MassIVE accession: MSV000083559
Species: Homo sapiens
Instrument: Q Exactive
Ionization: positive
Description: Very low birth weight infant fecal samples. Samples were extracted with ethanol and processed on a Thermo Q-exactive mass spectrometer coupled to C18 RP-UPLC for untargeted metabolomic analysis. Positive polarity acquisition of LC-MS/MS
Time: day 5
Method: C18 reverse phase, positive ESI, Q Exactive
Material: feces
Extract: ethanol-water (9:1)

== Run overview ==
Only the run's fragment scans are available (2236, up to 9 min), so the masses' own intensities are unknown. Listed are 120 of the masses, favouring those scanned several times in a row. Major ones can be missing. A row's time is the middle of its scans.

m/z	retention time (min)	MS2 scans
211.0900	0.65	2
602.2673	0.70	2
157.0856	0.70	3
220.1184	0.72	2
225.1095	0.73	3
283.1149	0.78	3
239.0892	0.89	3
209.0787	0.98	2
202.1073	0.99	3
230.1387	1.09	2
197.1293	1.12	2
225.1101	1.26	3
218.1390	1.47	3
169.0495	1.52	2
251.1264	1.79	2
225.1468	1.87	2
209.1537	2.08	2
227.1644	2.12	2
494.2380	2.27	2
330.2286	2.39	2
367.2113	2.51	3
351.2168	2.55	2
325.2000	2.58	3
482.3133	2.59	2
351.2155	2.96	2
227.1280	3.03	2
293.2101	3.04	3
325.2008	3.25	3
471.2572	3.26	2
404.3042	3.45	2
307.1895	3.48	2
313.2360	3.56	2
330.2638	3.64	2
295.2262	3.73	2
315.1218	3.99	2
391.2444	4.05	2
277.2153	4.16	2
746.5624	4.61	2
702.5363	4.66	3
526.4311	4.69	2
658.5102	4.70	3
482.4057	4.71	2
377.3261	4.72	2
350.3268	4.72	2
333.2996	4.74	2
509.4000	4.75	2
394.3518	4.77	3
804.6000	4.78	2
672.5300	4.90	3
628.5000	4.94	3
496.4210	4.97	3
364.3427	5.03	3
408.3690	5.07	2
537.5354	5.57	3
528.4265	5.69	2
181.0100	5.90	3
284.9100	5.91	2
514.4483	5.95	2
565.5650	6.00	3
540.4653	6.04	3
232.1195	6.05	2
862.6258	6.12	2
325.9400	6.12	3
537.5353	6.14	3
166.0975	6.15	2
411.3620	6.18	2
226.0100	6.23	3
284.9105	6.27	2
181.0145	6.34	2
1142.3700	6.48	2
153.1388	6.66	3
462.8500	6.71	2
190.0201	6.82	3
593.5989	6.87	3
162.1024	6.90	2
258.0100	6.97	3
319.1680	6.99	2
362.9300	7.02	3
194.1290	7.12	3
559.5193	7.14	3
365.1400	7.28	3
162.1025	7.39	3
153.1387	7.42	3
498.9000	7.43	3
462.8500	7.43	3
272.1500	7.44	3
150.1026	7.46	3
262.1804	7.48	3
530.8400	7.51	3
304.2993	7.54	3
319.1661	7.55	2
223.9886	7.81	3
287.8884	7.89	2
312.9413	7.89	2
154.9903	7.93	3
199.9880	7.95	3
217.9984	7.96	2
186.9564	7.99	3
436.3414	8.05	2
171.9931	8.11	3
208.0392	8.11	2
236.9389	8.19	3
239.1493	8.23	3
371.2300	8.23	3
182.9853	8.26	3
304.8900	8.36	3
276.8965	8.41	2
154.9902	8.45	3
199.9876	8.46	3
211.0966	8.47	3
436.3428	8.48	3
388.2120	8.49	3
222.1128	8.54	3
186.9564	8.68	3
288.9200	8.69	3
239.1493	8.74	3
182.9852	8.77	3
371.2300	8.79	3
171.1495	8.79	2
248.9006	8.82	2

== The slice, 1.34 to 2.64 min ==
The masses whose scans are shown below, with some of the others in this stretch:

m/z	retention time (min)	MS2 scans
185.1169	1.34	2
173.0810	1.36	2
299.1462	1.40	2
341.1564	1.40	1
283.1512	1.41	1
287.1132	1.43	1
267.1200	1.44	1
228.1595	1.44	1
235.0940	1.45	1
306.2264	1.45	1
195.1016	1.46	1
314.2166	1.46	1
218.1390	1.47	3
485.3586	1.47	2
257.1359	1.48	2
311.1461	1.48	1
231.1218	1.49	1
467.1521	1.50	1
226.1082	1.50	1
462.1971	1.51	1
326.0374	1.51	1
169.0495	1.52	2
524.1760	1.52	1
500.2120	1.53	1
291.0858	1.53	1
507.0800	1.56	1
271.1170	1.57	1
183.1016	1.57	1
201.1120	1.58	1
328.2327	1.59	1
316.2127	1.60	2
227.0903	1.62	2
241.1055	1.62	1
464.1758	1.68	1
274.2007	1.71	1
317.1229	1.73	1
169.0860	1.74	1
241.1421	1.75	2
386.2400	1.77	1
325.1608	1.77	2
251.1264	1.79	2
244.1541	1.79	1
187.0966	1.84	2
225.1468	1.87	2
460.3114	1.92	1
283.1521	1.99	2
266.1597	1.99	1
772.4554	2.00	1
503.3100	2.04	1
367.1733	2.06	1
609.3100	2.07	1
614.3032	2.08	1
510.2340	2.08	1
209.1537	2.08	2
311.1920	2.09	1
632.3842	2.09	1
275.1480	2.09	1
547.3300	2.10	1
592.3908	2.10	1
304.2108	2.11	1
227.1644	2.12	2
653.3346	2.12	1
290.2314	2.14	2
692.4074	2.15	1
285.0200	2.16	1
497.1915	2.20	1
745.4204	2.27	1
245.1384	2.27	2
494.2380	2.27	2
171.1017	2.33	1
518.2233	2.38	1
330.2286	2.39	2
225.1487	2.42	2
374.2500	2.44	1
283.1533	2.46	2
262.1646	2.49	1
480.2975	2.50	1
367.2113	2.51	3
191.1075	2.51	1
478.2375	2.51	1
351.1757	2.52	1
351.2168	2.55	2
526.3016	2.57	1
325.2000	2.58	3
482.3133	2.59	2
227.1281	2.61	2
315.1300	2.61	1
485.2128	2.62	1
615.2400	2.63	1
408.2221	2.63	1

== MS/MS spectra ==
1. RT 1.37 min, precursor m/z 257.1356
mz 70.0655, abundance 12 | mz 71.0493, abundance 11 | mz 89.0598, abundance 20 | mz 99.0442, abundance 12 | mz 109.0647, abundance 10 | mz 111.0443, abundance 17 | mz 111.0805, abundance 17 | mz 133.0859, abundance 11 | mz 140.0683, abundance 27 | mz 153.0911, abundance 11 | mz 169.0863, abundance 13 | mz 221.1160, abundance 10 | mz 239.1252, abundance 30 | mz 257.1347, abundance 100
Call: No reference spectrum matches. No formula scored well. Mass differences fit H2O to 239.1252. Low-mass fragments fit 89.0598 C4H9O2+. Possible markers: 89.0598 (polyethylene glycol unit).

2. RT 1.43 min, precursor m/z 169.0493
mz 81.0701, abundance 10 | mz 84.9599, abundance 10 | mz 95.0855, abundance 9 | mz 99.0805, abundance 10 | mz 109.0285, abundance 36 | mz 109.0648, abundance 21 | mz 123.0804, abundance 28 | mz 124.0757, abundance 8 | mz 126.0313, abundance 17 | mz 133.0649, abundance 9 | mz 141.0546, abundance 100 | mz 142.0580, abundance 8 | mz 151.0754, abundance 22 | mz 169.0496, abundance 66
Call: Likely formula C8H8O4 ([M+H]+, ion C8H9O4+).
Possible structures for C8H8O4 [M+H]+ (probability):
  2,6-Dimethoxyquinone, COC1=CC(=O)C=C(OC)C1=O: 9%
  2,5-dihydroxy-4-methoxybenzaldehyde, COc1cc(O)c(C=O)cc1O: 5%
  other: 86%
Fragment ions:
  m/z 169.0496 C8H9O4+ precursor
  m/z 141.0546 C7H9O3+ (CO lost)
  m/z 126.0313 C6H6O3+•
  m/z 109.0285 C6H5O2+ (C2H4O2 lost)
  m/z 81.0701 C6H9+ (C2O4 lost)

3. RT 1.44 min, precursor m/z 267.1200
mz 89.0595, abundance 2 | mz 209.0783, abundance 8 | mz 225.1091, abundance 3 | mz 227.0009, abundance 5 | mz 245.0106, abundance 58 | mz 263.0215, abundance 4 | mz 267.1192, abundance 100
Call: Tentative composition C12H20NaO5+. This scan alone may not settle the call.

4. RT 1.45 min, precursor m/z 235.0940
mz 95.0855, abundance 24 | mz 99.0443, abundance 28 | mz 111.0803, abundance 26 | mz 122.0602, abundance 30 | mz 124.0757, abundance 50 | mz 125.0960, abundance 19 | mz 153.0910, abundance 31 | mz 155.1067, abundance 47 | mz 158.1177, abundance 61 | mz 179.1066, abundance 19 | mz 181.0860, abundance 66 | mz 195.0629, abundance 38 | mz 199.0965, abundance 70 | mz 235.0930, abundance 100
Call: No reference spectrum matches. No formula scored well. Low-mass fragments fit 95.0855 C7H11+.

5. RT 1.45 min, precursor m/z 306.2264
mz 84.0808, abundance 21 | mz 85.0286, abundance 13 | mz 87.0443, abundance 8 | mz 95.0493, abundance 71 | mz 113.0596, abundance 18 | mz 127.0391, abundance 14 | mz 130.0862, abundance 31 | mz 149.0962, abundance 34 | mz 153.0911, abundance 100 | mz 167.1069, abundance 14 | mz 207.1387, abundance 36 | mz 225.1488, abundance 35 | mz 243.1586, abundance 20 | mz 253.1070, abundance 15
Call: Tentative composition C15H32NO5+.
Fragment ions:
  m/z 243.1586 C13H23O4+
  m/z 225.1488 C13H21O3+
  m/z 207.1387 C13H19O2+
  m/z 167.1069 C10H15O2+
  m/z 153.0911 C9H13O2+
  m/z 149.0962 C10H13O+
  m/z 127.0391 C6H7O3+
  m/z 113.0596 C6H9O2+
  m/z 95.0493 C6H7O+
  m/z 87.0443 C4H7O2+
  m/z 85.0286 C4H5O2+

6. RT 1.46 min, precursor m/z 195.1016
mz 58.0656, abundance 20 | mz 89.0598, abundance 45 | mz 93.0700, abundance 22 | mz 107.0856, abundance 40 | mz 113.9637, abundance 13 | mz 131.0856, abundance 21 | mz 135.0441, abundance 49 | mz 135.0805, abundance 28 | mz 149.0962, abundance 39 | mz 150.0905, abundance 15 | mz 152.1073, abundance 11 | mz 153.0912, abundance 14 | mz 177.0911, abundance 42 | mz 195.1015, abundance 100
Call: Likely formula C11H14O3 ([M+H]+, ion C11H15O3+).
Fragment ions:
  m/z 195.1015 C11H15O3+ precursor
  m/z 177.0911 C11H13O2+ (H2O lost)
  m/z 153.0912 C9H13O2+ (C2H2O lost)
  m/z 149.0962 C10H13O+ (CH2O2 lost)
  m/z 135.0805 C9H11O+ (C2H4O2 lost)
  m/z 135.0441 C8H7O2+ (C3H8O lost)
  m/z 131.0856 C10H11+ (CH2O2 + H2O lost)
  m/z 107.0856 C8H11+ (C3H4O3 lost)
  m/z 93.0700 C7H9+

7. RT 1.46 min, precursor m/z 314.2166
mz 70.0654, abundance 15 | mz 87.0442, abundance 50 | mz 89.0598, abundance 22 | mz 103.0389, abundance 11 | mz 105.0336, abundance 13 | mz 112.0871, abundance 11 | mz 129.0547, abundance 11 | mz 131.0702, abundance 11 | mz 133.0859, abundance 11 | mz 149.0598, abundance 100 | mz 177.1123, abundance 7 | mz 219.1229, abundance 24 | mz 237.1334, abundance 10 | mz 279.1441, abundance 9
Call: Likely formula C13H28O7 ([M+NH4]+, ion C13H32NO7+). This scan alone may not settle the call.
Possible structures for C13H28O7 [M+NH4]+ (probability):
  hexaethylene glycol monomethyl ether, COCCOCCOCCOCCOCCOCCO: 29%
  other: 71%
Fragment ions:
  m/z 237.1334 C10H21O6+
  m/z 219.1229 C10H19O5+
  m/z 149.0598 C9H9O2+
  m/z 133.0859 C6H13O3+
  m/z 131.0702 C6H11O3+
  m/z 129.0547 C6H9O3+
  m/z 105.0336 C7H5O+
  m/z 103.0389 C4H7O3+
  m/z 89.0598 C4H9O2+
  m/z 87.0442 C4H7O2+

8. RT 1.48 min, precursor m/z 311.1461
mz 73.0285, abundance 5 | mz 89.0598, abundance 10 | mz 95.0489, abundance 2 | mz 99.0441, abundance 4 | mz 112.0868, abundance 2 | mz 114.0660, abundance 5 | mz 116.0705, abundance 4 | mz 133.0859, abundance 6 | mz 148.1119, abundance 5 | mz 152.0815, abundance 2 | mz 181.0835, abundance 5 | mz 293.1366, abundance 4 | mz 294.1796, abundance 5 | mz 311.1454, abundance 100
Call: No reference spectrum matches. Tentative formulas, best first: C12H19N6O4+ 0.72. Top candidate: [M+H]+ of C12H18N6O4. If C12H19N6O4+: fragment formulas: 293.1366 C12H17N6O3+, 181.0835 C6H9N6O+, 152.0815 C7H10N3O+, 133.0859 C6H13O3+, 116.0705 C5H10NO2+, 114.0660 C4H8N3O+, 112.0868 C5H10N3+, 99.0441 C5H7O2+, 95.0489 C6H7O+, 89.0598 C4H9O2+, 73.0285 C3H5O2+. Mass differences fit H2O to 293.1366.

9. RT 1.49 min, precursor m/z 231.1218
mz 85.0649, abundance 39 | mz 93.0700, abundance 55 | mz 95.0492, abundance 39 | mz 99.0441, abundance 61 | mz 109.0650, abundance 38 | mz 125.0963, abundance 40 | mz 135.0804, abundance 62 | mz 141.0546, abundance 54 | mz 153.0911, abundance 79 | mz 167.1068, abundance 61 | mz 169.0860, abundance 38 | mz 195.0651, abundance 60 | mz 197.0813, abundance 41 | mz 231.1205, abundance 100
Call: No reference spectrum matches. No formula scored well. Mass differences fit CH2O2 + H2O to 167.1068, C6H10O4 to 85.0649. Low-mass fragments fit 93.0700 C7H9+.

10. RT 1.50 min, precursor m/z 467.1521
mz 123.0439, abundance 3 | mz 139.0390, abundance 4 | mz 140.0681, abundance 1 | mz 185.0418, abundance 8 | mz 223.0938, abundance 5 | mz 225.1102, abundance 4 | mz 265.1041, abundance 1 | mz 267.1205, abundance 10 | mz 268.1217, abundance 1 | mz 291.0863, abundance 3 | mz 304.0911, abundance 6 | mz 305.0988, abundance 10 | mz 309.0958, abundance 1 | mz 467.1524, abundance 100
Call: Tentative composition C20H28NaO11+. This scan alone may not settle the call.
Possible structures for C20H28O11 [M+Na]+ (probability):
  C=CC1C(OC2OC(CO)C(O)C(O)C2O)OC=C(C(=O)OC)C1C=CCC(=O)OC: 10%
  other: 90%
Fragment ions:
  m/z 467.1524 C20H28NaO11+ precursor
  m/z 305.0988 C14H18NaO6+
  m/z 304.0911 C14H17NaO6+•
  m/z 291.0863 C15H15O6+
  m/z 267.1205 C12H20NaO5+
  m/z 265.1041 C12H18NaO5+
  m/z 225.1102 C10H18NaO4+
  m/z 223.0938 C10H16NaO4+
  m/z 185.0418 C6H10NaO5+
  m/z 139.0390 C7H7O3+
  m/z 123.0439 C7H7O2+

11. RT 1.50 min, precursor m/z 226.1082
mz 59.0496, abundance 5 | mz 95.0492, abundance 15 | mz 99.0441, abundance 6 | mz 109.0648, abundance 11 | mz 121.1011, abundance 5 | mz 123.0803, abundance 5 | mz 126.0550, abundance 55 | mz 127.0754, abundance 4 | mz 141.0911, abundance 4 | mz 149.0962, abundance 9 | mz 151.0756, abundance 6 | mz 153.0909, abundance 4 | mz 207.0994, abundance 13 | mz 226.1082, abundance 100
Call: Likely formula C11H15NO4 ([M+H]+, ion C11H16NO4+). This scan alone may not settle the call.
Fragment ions:
  m/z 226.1082 C11H16NO4+ precursor
  m/z 153.0909 C9H13O2+ (C2H3NO2 lost)
  m/z 151.0756 C9H11O2+ (C2H5NO2 lost)
  m/z 149.0962 C10H13O+ (CH3NO3 lost)
  m/z 141.0911 C8H13O2+ (C3H3NO2 lost)
  m/z 127.0754 C7H11O2+ (C4H5NO2 lost)
  m/z 126.0550 C6H8NO2+
  m/z 123.0803 C8H11O+
  m/z 121.1011 C9H13+
  m/z 109.0648 C7H9O+
  m/z 99.0441 C5H7O2+
  m/z 95.0492 C6H7O+
  m/z 59.0496 C3H7O+

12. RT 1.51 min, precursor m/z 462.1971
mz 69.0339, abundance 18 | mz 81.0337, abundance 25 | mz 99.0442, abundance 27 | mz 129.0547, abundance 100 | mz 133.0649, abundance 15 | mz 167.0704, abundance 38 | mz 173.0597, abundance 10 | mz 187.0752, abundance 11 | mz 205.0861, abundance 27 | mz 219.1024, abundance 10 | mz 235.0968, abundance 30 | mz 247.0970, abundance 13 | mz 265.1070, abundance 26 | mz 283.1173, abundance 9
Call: Likely formula C20H28O11 ([M+NH4]+, ion C20H32NO11+).
Fragment ions:
  m/z 283.1173 C14H19O6+
  m/z 265.1070 C14H17O5+
  m/z 247.0970 C14H15O4+
  m/z 235.0968 C13H15O4+
  m/z 219.1024 C13H15O3+
  m/z 205.0861 C12H13O3+
  m/z 187.0752 C12H11O2+
  m/z 173.0597 C11H9O2+
  m/z 167.0704 C9H11O3+
  m/z 133.0649 C9H9O+
  m/z 129.0547 C6H9O3+
  m/z 99.0442 C5H7O2+
  m/z 81.0337 C5H5O+
  m/z 69.0339 C4H5O+

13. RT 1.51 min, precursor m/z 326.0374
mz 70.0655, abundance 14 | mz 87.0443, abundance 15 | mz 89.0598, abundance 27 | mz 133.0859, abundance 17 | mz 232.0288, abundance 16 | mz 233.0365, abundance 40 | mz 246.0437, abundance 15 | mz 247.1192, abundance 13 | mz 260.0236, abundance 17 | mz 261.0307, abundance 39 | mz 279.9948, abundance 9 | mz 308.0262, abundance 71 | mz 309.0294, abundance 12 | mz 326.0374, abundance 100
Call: [M+H]+ of C11H11N5O3S2, probably Urothion, CSc1c(C(O)CO)sc2nc3nc(N)[nH]c(=O)c3nc12.
Possible structures for C11H11N5O3S2 [M+H]+ (probability):
  Urothion, CSc1c(C(O)CO)sc2nc3nc(N)[nH]c(=O)c3nc12: 74%
  other: 26%
Fragment ions:
  m/z 326.0374 C11H12N5O3S2+ precursor
  m/z 308.0262 C11H10N5O2S2+ (H2O lost)
  m/z 279.9948 C9H6N5O2S2+ (C2H6O lost)
  m/z 261.0307 C10H7N5O2S+•
  m/z 260.0236 C10H6N5O2S+
  m/z 246.0437 C10H8N5OS+ (CH4O2S lost)
  m/z 232.0288 C9H6N5OS+ (C2H6O2S lost)
  m/z 87.0443 C4H7O2+
  m/z 70.0655 C4H8N+

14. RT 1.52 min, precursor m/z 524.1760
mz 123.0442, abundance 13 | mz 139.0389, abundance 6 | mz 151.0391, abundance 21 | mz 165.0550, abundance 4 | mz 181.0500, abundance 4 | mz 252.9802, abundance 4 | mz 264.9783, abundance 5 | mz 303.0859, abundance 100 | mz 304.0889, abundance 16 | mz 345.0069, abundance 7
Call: Likely formula C24H26O12 ([M+NH4]+, ion C24H30NO12+).
Fragment ions:
  m/z 345.0069 C12H9O12+
  m/z 303.0859 C16H15O6+
  m/z 181.0500 C9H9O4+
  m/z 165.0550 C9H9O3+
  m/z 151.0391 C8H7O3+
  m/z 139.0389 C7H7O3+
  m/z 123.0442 C7H7O2+

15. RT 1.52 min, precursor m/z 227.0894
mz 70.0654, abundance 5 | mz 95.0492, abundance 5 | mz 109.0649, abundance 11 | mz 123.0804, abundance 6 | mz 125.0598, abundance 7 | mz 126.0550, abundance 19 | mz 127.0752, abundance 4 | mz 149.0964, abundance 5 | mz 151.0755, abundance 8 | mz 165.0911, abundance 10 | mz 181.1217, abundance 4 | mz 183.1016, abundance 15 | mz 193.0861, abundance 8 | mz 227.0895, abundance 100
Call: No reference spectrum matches. No formula scored well. Low-mass fragments fit 70.0654 C4H8N+. Possible markers: 70.0654 (proline immonium).

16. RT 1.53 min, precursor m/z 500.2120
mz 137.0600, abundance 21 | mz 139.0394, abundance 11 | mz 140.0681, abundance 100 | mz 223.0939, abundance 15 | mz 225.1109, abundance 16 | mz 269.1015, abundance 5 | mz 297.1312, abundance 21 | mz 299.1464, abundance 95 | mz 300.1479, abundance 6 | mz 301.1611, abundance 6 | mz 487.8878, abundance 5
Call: Ion formula C23H34NO11+; adduct and structure open. This scan alone may not settle the call.

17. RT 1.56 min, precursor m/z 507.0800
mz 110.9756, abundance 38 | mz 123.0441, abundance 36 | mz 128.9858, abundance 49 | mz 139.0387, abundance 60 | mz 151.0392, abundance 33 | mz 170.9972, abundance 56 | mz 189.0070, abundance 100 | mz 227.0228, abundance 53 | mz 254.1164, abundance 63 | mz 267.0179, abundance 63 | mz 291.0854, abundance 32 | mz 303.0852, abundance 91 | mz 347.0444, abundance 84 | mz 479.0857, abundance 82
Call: Reads as metal adduct ion.

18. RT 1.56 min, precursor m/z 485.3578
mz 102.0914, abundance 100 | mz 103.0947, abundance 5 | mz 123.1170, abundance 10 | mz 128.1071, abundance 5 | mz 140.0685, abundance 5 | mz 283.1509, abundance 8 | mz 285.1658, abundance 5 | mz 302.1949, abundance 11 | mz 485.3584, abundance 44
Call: [M+H]+ of C26H48N2O6, probably CC1(C)CC(OC(=O)CCC(=O)OC2CC(C)(C)N(CCO)C(C)(C)C2)CC(C)(C)N1CCO.
Possible structures for C26H48N2O6 [M+H]+ (probability):
  CC1(C)CC(OC(=O)CCC(=O)OC2CC(C)(C)N(CCO)C(C)(C)C2)CC(C)(C)N1CCO: 71%
  CCON1C(C)(C)CC(OC(=O)CCC(=O)OC2CC(C)(C)N(OCC)C(C)(C)C2)CC1(C)C: 4%
  other: 25%
Fragment ions:
  m/z 485.3584 C26H49N2O6+ precursor
  m/z 302.1949 C15H28NO5+ (*OC(=O)CCC(=O)OC1CC(C)(C)N(CCO)C(C)(C)C1)
  m/z 128.1071 C7H14NO+
  m/z 123.1170 C9H15+
  m/z 102.0914 C5H12NO+

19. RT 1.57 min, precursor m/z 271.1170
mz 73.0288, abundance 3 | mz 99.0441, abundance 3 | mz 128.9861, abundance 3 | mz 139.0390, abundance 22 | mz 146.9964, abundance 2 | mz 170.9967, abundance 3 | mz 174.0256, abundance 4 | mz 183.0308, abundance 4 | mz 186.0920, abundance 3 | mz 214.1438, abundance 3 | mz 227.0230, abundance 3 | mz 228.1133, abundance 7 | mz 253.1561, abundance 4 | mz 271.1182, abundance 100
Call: Tentative composition C13H19O6+. This scan alone may not settle the call.

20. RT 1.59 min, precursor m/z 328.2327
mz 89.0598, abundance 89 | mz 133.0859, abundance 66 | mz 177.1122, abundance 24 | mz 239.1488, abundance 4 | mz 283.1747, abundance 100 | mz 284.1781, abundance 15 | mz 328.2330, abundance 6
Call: Tentatively CCOCCOCCOCCOCCOCCOCCO (C14H30O7, [M+NH4]+).
Possible structures for C14H30O7 [M+NH4]+ (probability):
  CCOCCOCCOCCOCCOCCOCCO: 63%
  other: 37%
Fragment ions:
  m/z 328.2330 C14H34NO7+ precursor
  m/z 283.1747 C12H27O7+ (C2H7N lost)
  m/z 239.1488 C10H23O6+ (C4H11NO lost)
  m/z 177.1122 C8H17O4+
  m/z 133.0859 C6H13O3+
  m/z 89.0598 C4H9O2+

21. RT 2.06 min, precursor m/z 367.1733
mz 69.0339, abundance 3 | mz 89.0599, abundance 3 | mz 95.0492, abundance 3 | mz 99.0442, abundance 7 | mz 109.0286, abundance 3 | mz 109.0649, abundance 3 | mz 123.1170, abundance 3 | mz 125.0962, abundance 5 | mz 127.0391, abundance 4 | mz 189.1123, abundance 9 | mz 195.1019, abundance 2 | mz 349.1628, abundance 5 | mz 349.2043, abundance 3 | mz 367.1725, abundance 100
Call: Tentative composition C17H28NaO7+.
Fragment ions:
  m/z 367.1725 C17H28NaO7+ precursor
  m/z 349.1628 C17H26NaO6+ (H2O lost)
  m/z 195.1019 C11H15O3+
  m/z 189.1123 C9H17O4+
  m/z 127.0391 C6H7O3+
  m/z 125.0962 C8H13O+
  m/z 123.1170 C9H15+
  m/z 109.0649 C7H9O+
  m/z 109.0286 C6H5O2+
  m/z 99.0442 C5H7O2+
  m/z 95.0492 C6H7O+
  m/z 89.0599 C4H9O2+
  m/z 69.0339 C4H5O+

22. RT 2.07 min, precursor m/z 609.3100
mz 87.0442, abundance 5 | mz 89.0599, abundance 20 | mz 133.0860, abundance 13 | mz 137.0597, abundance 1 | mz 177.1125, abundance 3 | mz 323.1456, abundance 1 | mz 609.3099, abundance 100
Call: Likely formula C26H50O14 ([M+Na]+, ion C26H50NaO14+). Another ion of the same compound would help confirm this.
Fragment ions:
  m/z 609.3099 C26H50NaO14+ precursor
  m/z 177.1125 C8H17O4+
  m/z 137.0597 C8H9O2+
  m/z 133.0860 C6H13O3+
  m/z 89.0599 C4H9O2+
  m/z 87.0442 C4H7O2+

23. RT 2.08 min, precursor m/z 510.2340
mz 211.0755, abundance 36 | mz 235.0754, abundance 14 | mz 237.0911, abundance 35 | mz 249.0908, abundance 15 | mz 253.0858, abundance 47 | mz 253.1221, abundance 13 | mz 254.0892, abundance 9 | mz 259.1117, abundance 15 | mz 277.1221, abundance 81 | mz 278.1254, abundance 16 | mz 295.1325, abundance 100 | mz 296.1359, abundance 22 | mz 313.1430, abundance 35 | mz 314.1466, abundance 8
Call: Likely formula C25H32O10 ([M+NH4]+, ion C25H36NO10+).
Fragment ions:
  m/z 313.1430 C19H21O4+
  m/z 277.1221 C19H17O2+
  m/z 259.1117 C19H15O+
  m/z 253.1221 C17H17O2+
  m/z 253.0858 C16H13O3+
  m/z 249.0908 C17H13O2+
  m/z 237.0911 C16H13O2+
  m/z 235.0754 C16H11O2+
  m/z 211.0755 C14H11O2+

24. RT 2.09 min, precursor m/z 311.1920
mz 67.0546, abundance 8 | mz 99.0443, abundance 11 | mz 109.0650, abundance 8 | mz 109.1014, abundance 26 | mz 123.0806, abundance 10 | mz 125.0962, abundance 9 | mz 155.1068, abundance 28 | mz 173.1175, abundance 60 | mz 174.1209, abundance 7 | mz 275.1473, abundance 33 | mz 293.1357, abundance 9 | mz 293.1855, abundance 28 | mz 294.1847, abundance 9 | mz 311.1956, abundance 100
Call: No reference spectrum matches. No formula scored well. Low-mass fragments fit 109.1014 C8H13+, 67.0546 C5H7+.

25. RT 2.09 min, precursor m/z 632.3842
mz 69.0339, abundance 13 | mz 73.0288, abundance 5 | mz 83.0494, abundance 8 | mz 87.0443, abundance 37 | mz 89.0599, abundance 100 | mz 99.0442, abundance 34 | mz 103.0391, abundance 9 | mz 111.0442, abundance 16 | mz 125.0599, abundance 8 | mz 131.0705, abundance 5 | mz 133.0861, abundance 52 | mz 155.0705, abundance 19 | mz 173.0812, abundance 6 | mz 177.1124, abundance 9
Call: Tentative composition C28H58NO14+.
Fragment ions:
  m/z 177.1124 C8H17O4+
  m/z 173.0812 C8H13O4+
  m/z 155.0705 C8H11O3+
  m/z 133.0861 C6H13O3+
  m/z 131.0705 C6H11O3+
  m/z 125.0599 C7H9O2+
  m/z 111.0442 C6H7O2+
  m/z 103.0391 C4H7O3+
  m/z 99.0442 C5H7O2+
  m/z 89.0599 C4H9O2+
  m/z 87.0443 C4H7O2+
  m/z 83.0494 C5H7O+
  m/z 73.0288 C3H5O2+
  m/z 69.0339 C4H5O+

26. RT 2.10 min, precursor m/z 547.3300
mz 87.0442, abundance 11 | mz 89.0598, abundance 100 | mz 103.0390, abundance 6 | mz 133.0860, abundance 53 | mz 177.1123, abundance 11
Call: [M+H]+ of C24H50O13, probably dodecaethylene glycol, OCCOCCOCCOCCOCCOCCOCCOCCOCCOCCOCCOCCO. Likely class: Organooxygen compounds.
Possible structures for C24H50O13 [M+H]+ (probability):
  dodecaethylene glycol, OCCOCCOCCOCCOCCOCCOCCOCCOCCOCCOCCOCCO: 84%
  other: 16%
Fragment ions:
  m/z 177.1123 C8H17O4+ (*CCOCCOCCOCCO)
  m/z 133.0860 C6H13O3+ (*CCOCCOCCO)
  m/z 103.0390 C4H7O3+
  m/z 89.0598 C4H9O2+ (*CCOCCO)
  m/z 87.0442 C4H7O2+

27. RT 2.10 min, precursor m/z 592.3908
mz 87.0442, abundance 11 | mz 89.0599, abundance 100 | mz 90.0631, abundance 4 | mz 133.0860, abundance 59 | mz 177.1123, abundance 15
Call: Likely formula C26H54O13 ([M+NH4]+, ion C26H58NO13+).
Possible structures for C26H54O13 [M+NH4]+ (probability):
  CCOCCOCCOCCOCCOCCOCCOCCOCCOCCOCCOCCOCCO: 43%
  OCCOCCOCCOCCOCCOCCCCOCCOCCOCCOCCOCCOCCO: 5%
  other: 52%
Fragment ions:
  m/z 177.1123 C8H17O4+
  m/z 133.0860 C6H13O3+
  m/z 89.0599 C4H9O2+
  m/z 87.0442 C4H7O2+

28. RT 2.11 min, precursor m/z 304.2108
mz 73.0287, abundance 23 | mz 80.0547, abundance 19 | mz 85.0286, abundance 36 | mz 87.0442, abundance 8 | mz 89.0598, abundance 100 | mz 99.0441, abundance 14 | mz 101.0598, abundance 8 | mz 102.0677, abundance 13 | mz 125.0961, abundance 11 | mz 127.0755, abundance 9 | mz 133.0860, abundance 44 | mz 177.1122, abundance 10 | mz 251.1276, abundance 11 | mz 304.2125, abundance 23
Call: Tentative composition C15H30NO5+. This scan alone may not settle the call.
Fragment ions:
  m/z 304.2125 C15H30NO5+ precursor
  m/z 177.1122 C8H17O4+
  m/z 133.0860 C6H13O3+
  m/z 127.0755 C7H11O2+
  m/z 125.0961 C8H13O+
  m/z 101.0598 C5H9O2+
  m/z 99.0441 C5H7O2+
  m/z 89.0598 C4H9O2+
  m/z 87.0442 C4H7O2+
  m/z 85.0286 C4H5O2+
  m/z 73.0287 C3H5O2+

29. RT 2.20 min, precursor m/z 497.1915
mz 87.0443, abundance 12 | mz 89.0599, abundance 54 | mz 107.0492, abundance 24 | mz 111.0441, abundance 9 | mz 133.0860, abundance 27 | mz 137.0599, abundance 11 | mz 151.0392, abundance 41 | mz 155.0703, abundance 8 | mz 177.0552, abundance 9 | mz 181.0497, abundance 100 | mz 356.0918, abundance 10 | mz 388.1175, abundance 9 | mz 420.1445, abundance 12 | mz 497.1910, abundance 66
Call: Tentative composition C26H29N2O8+.
Fragment ions:
  m/z 497.1910 C26H29N2O8+ precursor
  m/z 420.1445 C24H22NO6+ (C2H7NO2 lost)
  m/z 388.1175 C23H18NO5+
  m/z 181.0497 C9H9O4+
  m/z 177.0552 C10H9O3+
  m/z 155.0703 C8H11O3+
  m/z 151.0392 C8H7O3+
  m/z 137.0599 C8H9O2+
  m/z 133.0860 C6H13O3+
  m/z 111.0441 C6H7O2+
  m/z 107.0492 C7H7O+
  m/z 89.0599 C4H9O2+
  m/z 87.0443 C4H7O2+

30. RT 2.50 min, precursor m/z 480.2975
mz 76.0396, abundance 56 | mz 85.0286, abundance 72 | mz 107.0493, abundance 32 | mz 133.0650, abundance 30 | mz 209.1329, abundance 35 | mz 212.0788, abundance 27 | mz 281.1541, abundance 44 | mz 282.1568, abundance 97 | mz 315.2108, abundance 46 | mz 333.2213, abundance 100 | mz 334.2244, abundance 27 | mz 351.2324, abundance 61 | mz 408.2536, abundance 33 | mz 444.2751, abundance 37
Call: Tentative composition C26H42NO7+.
Fragment ions:
  m/z 444.2751 C26H38NO5+ (2 H2O lost)
  m/z 408.2536 C26H34NO3+
  m/z 351.2324 C24H31O2+
  m/z 333.2213 C24H29O+
  m/z 315.2108 C24H27+
  m/z 282.1568 C11H24NO7+
  m/z 209.1329 C16H17+
  m/z 133.0650 C9H9O+
  m/z 107.0493 C7H7O+
  m/z 85.0286 C4H5O2+
  m/z 76.0396 C2H6NO2+

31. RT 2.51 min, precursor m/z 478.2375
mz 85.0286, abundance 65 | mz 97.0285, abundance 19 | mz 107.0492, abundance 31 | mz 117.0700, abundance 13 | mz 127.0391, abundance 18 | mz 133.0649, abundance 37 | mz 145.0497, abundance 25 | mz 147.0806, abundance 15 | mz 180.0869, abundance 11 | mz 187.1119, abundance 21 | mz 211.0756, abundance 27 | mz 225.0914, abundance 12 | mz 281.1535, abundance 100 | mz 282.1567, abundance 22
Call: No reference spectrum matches. No formula scored well. Low-mass fragments fit 117.0700 C9H9+, 85.0286 C4H5O2+.

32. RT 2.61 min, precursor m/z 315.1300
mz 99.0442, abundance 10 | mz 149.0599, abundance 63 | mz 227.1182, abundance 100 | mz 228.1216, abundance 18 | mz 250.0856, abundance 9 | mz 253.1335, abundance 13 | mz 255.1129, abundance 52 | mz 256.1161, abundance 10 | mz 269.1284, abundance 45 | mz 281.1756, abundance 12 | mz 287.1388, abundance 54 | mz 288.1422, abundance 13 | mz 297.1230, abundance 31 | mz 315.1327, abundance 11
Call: Reads as metal adduct ion.

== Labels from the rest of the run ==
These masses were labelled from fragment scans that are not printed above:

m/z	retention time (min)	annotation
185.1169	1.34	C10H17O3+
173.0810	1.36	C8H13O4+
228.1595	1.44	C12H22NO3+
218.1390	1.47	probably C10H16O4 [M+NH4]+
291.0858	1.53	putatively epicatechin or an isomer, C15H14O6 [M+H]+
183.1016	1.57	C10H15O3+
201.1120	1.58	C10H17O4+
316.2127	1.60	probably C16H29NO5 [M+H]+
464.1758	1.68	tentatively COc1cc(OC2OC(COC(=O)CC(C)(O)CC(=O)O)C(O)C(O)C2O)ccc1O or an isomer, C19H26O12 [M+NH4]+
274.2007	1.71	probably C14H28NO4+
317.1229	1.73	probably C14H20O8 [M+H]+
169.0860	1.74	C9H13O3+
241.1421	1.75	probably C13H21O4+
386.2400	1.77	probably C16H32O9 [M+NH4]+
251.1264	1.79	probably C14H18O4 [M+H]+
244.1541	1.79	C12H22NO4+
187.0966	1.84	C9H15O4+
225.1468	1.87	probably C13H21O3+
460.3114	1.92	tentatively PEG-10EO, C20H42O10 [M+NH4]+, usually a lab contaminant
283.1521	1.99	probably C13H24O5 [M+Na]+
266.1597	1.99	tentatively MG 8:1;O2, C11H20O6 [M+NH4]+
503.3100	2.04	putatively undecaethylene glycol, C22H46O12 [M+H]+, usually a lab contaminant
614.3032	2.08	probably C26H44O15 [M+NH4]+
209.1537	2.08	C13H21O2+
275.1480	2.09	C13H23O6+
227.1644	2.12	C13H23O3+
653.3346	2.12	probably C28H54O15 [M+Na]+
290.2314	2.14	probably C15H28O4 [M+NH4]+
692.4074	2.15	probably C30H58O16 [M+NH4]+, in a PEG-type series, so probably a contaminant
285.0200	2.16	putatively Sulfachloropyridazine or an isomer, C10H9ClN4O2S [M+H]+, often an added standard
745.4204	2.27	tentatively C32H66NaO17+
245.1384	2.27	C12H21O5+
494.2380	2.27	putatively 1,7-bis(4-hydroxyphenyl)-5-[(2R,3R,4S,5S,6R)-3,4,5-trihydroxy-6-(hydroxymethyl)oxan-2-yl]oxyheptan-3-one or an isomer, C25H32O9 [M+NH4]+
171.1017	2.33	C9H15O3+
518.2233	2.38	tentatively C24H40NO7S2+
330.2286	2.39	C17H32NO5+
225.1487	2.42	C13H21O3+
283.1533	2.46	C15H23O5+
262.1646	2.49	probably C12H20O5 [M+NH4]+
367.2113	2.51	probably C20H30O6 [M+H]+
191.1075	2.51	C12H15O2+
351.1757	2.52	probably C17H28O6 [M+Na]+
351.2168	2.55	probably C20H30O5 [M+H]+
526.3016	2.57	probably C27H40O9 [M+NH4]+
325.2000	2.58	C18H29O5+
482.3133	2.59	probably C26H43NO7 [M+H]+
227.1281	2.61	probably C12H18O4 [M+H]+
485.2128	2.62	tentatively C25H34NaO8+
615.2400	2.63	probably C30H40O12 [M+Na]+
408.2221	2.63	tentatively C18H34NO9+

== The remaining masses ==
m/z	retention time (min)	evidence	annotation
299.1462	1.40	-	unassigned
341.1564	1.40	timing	probably [M+2Na-H]+ of the molecule that gives 314.2166 (C13H28O7)
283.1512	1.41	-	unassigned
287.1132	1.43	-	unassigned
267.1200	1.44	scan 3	tentatively C12H20NaO5+
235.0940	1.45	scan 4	unassigned
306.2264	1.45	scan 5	tentatively C15H32NO5+
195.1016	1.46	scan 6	probably C11H14O3 [M+H]+
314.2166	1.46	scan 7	probably C13H28O7 [M+NH4]+
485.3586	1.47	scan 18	likely CC1(C)CC(OC(=O)CCC(=O)OC2CC(C)(C)N(CCO)C(C)(C)C2)CC(C)(C)N1CCO, C26H48N2O6 [M+H]+, usually a lab contaminant
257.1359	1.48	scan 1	unassigned
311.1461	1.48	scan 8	unassigned
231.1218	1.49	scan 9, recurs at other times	unassigned (perhaps background, or a peak's tail)
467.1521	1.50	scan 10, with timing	probably [M+Na]+ of the molecule that gives 462.1971 (C20H28O11)
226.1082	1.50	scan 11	probably C11H15NO4 [M+H]+
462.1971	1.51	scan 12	probably C20H28O11 [M+NH4]+
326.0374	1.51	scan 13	likely Urothion, C11H11N5O3S2 [M+H]+
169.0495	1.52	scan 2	probably C8H8O4 [M+H]+
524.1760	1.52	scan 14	probably C24H26O12 [M+NH4]+
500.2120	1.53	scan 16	probably C23H34NO11+
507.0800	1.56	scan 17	probably a metal adduct ion
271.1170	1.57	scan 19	tentatively C13H19O6+
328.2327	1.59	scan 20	tentatively CCOCCOCCOCCOCCOCCOCCO, C14H30O7 [M+NH4]+, usually a lab contaminant
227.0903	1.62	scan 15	unassigned
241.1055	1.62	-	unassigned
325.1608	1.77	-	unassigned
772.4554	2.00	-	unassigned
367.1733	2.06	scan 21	tentatively C17H28NaO7+
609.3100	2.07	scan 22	probably C26H50O14 [M+Na]+
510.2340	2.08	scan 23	probably C25H32O10 [M+NH4]+
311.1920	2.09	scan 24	unassigned
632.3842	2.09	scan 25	tentatively C28H58NO14+
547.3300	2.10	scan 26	likely dodecaethylene glycol, C24H50O13 [M+H]+, usually a lab contaminant
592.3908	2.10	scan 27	probably C26H54O13 [M+NH4]+, in a PEG-type series, so probably a contaminant
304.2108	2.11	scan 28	tentatively C15H30NO5+
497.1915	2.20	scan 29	tentatively C26H29N2O8+
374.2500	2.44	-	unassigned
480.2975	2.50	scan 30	tentatively C26H42NO7+
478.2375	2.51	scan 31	unassigned
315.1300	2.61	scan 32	probably a metal adduct ion

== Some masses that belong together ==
- At 1.46 min, 2 masses probably come from one molecule, C13H28O7: 314.2166 [M+NH4]+ and 341.1564 [M+2Na-H]+.
- At 1.51 min, 2 masses probably come from one molecule, C20H28O11: 462.1971 [M+NH4]+ and 467.1521 [M+Na]+.